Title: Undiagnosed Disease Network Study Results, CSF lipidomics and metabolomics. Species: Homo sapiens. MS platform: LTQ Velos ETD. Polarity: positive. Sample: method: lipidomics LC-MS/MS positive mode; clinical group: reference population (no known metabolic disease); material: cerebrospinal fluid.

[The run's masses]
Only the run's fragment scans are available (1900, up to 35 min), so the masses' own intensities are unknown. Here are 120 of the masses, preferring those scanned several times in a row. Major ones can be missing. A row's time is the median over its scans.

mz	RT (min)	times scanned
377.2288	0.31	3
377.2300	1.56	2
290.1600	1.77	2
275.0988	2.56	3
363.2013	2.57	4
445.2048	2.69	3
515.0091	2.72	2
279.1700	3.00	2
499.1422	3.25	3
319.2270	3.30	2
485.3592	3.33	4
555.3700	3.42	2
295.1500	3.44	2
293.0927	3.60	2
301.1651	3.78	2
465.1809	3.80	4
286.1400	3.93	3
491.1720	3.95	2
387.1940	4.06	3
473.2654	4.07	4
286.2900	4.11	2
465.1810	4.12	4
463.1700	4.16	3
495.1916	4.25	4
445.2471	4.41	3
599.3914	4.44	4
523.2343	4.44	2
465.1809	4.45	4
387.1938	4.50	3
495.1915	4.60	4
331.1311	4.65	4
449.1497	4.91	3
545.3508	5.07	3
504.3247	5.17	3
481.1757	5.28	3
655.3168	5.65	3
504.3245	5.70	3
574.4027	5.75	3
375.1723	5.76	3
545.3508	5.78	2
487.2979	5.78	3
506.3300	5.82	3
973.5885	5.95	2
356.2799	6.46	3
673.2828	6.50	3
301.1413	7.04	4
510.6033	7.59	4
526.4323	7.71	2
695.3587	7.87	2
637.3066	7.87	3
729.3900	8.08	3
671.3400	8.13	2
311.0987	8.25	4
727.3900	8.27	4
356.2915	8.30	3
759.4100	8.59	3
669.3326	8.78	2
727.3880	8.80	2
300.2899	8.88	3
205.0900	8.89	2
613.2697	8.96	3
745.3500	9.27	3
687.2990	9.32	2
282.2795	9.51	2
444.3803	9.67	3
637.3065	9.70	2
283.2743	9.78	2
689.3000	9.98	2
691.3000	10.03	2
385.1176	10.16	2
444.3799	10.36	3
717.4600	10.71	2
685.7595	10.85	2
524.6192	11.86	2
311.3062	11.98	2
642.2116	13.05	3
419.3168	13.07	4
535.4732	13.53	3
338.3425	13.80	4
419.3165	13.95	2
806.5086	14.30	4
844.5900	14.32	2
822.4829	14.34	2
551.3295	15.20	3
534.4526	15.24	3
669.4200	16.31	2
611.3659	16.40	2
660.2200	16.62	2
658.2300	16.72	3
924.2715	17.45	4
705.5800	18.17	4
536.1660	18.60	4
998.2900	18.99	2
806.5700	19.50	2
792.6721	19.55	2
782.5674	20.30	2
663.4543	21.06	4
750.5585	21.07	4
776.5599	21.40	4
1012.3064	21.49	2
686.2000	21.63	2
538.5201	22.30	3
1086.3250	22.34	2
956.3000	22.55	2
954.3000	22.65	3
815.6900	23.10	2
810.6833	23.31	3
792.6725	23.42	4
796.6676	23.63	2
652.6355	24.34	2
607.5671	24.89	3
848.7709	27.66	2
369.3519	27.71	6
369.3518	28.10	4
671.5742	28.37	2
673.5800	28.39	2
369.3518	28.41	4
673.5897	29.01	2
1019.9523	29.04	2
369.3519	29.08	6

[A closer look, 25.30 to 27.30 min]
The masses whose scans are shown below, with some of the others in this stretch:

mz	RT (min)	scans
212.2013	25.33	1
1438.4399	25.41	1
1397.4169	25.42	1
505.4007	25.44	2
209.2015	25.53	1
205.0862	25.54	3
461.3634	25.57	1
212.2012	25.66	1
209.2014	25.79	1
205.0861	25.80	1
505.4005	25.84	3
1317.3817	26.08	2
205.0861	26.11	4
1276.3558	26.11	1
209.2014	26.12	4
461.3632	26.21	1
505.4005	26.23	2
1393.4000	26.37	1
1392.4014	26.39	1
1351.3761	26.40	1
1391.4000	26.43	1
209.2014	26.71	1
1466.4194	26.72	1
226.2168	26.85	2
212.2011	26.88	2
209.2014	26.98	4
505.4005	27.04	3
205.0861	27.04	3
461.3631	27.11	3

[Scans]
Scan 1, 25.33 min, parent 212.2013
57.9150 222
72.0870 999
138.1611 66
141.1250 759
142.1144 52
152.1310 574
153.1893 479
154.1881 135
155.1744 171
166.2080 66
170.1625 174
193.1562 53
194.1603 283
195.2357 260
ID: Tentative composition C13H26NO+. Some main peaks are unassigned, so the spectrum may be mixed.

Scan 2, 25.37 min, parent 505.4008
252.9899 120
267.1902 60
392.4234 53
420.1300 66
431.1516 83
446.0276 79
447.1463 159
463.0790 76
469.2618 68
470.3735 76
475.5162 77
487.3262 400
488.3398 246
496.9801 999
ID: Tentative composition C30H53N2O4+. A better scan would help confirm this.

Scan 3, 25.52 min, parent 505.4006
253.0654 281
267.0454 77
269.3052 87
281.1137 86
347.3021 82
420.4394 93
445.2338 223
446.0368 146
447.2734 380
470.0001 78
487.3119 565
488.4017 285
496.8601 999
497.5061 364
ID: Tentative composition C30H53N2O4+. A better scan would help confirm this. Some main peaks are unassigned, so the spectrum may be mixed.

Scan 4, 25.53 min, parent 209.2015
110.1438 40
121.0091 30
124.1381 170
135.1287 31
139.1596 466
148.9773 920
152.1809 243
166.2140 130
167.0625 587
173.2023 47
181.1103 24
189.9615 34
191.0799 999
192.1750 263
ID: Composition C13H25N2+; not identified further. A better scan would help confirm this. Some main peaks are unassigned, so the spectrum may be mixed.

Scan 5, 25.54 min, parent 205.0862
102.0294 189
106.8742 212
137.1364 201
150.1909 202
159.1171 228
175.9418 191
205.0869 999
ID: Tentative composition C12H13O3+. A better scan would help confirm this.

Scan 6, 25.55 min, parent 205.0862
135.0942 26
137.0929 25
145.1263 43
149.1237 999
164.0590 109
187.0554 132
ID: Composition C12H13O3+; not identified further. A better scan would help confirm this. Some main peaks are unassigned, so the spectrum may be mixed.

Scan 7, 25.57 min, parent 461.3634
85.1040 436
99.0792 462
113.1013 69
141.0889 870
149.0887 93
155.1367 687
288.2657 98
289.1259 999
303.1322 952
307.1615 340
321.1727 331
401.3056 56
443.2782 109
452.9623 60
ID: Composition C29H49O4+; not identified further. A better scan would help confirm this. Some main peaks are unassigned, so the spectrum may be mixed.

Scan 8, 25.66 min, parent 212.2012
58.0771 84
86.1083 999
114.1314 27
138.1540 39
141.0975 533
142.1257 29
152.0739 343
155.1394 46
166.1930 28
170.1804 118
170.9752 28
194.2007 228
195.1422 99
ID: Composition C13H26NO+; not identified further. A better scan would help confirm this.

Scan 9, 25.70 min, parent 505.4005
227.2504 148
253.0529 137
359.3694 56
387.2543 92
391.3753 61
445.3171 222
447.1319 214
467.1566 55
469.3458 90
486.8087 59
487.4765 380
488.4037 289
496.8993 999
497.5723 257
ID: Tentative composition C30H53N2O4+. A better scan would help confirm this.

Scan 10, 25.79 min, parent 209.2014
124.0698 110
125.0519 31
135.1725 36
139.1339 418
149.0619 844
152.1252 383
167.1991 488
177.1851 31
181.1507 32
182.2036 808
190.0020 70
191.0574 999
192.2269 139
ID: Composition C13H25N2+; not identified further. A better scan would help confirm this. Some main peaks are unassigned, so the spectrum may be mixed.

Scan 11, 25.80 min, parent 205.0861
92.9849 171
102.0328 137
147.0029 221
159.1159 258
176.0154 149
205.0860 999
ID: Tentative composition C12H13O3+. A better scan would help confirm this.

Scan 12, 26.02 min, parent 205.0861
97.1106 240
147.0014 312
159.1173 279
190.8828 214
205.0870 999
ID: Tentative composition C12H13O3+.

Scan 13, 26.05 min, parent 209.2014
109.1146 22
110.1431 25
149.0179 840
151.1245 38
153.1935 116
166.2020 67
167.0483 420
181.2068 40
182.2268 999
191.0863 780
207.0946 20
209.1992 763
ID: Composition C13H25N2+; not identified further. A better scan would help confirm this. Some main peaks are unassigned, so the spectrum may be mixed.

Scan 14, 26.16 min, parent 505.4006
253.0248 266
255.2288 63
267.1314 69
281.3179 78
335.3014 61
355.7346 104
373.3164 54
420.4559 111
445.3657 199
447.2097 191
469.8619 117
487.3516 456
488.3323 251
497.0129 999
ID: Likely siloxane background ion. A better scan would help confirm this. (p = 0.93)

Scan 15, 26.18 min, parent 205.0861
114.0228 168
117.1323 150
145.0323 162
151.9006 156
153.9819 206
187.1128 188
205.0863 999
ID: Tentative composition C12H13O3+. A better scan would help confirm this.

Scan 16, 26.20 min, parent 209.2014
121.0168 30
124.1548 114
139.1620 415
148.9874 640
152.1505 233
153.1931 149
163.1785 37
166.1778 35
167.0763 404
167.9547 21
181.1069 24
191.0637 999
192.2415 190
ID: Composition C13H25N2+; not identified further. A better scan would help confirm this. Some main peaks are unassigned, so the spectrum may be mixed.

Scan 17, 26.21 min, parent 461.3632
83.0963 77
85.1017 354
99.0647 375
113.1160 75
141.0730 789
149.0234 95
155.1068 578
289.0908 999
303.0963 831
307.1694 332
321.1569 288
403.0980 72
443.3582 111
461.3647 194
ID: Composition C29H49O4+; not identified further. A better scan would help confirm this. Some main peaks are unassigned, so the spectrum may be mixed.

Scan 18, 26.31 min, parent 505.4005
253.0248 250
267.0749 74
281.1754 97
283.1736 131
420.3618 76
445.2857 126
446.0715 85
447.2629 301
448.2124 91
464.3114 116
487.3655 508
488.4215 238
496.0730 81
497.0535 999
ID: Tentative composition C30H53N2O4+. A better scan would help confirm this.

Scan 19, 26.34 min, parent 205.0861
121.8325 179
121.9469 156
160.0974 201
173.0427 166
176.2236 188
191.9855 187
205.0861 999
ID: Tentative composition C12H13O3+. A better scan would help confirm this.

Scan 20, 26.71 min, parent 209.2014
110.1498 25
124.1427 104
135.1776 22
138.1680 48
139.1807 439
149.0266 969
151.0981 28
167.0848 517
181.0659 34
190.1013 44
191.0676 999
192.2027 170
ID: Composition C13H25N2+; not identified further. A better scan would help confirm this. Some main peaks are unassigned, so the spectrum may be mixed.

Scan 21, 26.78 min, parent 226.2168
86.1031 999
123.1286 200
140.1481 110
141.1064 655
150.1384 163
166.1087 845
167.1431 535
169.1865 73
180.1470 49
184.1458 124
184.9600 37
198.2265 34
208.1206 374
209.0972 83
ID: Tentative composition C14H28NO+. A better scan would help confirm this. Some main peaks are unassigned, so the spectrum may be mixed.

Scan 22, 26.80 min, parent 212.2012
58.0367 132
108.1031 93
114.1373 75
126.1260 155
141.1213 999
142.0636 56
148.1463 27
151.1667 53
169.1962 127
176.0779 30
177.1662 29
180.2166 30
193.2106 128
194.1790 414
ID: Tentative composition C13H26NO+. A better scan would help confirm this.

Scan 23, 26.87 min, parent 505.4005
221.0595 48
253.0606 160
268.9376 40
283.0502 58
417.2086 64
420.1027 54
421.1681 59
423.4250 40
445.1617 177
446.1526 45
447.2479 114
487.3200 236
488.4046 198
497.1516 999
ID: Tentative composition C30H53N2O4+. A better scan would help confirm this. Some main peaks are unassigned, so the spectrum may be mixed.

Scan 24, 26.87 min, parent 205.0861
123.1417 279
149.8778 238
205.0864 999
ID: Tentative composition C12H13O3+. A better scan would help confirm this.

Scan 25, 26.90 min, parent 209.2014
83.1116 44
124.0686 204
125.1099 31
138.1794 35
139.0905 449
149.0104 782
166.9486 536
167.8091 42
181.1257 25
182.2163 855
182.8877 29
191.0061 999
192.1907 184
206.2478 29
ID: Composition C13H25N2+; not identified further. A better scan would help confirm this. Some main peaks are unassigned, so the spectrum may be mixed.

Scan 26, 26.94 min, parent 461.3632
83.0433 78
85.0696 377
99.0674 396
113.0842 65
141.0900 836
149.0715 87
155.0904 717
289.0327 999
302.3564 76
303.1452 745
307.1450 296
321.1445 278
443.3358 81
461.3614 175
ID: Tentative composition C29H49O4+. A better scan would help confirm this. Some main peaks are unassigned, so the spectrum may be mixed.

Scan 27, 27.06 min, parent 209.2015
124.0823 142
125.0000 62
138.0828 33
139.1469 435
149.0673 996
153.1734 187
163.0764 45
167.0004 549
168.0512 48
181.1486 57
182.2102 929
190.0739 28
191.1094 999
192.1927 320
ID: Composition C13H25N2+; not identified further. A better scan would help confirm this. Some main peaks are unassigned, so the spectrum may be mixed.

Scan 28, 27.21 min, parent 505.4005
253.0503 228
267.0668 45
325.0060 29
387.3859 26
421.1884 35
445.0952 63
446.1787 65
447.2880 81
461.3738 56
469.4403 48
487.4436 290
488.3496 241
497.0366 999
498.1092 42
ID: Tentative composition C30H53N2O4+. A better scan would help confirm this. Some main peaks are unassigned, so the spectrum may be mixed.

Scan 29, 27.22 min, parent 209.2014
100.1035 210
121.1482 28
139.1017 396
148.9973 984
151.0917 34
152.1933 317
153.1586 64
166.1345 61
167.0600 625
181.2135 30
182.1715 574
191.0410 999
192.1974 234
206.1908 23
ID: Composition C13H25N2+; not identified further. A better scan would help confirm this. Some main peaks are unassigned, so the spectrum may be mixed.

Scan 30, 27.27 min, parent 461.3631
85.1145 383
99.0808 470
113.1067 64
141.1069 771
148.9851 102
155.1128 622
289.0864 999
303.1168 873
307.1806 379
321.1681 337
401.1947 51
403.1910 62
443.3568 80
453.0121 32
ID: Composition C29H49O4+; not identified further. A better scan would help confirm this. Some main peaks are unassigned, so the spectrum may be mixed.

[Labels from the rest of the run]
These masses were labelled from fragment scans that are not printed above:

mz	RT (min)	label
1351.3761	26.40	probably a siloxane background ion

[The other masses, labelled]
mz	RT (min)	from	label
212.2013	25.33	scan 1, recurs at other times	tentatively C13H26NO+ (the spectrum may be mixed) (perhaps background, or a peak's tail)
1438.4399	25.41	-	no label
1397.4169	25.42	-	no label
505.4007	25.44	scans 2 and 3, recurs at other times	tentatively C30H53N2O4+ (perhaps background, or a peak's tail)
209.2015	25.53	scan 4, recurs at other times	probably C13H25N2+ (the spectrum may be mixed) (perhaps background, or a peak's tail)
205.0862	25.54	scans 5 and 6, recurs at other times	tentatively C12H13O3+ (perhaps background, or a peak's tail)
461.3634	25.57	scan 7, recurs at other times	probably C29H49O4+ (the spectrum may be mixed) (perhaps background, or a peak's tail)
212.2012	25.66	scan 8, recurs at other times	probably C13H26NO+ (perhaps background, or a peak's tail)
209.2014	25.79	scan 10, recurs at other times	probably C13H25N2+ (the spectrum may be mixed) (perhaps background, or a peak's tail)
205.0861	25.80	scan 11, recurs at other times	tentatively C12H13O3+ (perhaps background, or a peak's tail)
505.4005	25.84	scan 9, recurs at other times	tentatively C30H53N2O4+ (perhaps background, or a peak's tail)
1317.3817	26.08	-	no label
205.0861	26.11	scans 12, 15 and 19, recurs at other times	tentatively C12H13O3+ (perhaps background, or a peak's tail)
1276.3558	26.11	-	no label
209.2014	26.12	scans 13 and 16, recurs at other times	probably C13H25N2+ (the spectrum may be mixed) (perhaps background, or a peak's tail)
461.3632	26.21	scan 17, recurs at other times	probably C29H49O4+ (the spectrum may be mixed) (perhaps background, or a peak's tail)
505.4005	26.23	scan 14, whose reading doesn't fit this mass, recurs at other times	no label (perhaps background, or a peak's tail)
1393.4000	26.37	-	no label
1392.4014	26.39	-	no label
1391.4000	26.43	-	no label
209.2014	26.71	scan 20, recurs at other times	probably C13H25N2+ (the spectrum may be mixed) (perhaps background, or a peak's tail)
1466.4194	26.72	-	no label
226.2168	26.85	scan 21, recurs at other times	tentatively C14H28NO+ (the spectrum may be mixed) (perhaps background, or a peak's tail)
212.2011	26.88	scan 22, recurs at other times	tentatively C13H26NO+ (perhaps background, or a peak's tail)
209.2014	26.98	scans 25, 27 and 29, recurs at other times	probably C13H25N2+ (the spectrum may be mixed) (perhaps background, or a peak's tail)
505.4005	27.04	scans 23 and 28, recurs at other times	tentatively C30H53N2O4+ (the spectrum may be mixed) (perhaps background, or a peak's tail)
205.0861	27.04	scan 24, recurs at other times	tentatively C12H13O3+ (perhaps background, or a peak's tail)
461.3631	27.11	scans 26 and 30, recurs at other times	tentatively C29H49O4+ (the spectrum may be mixed) (perhaps background, or a peak's tail)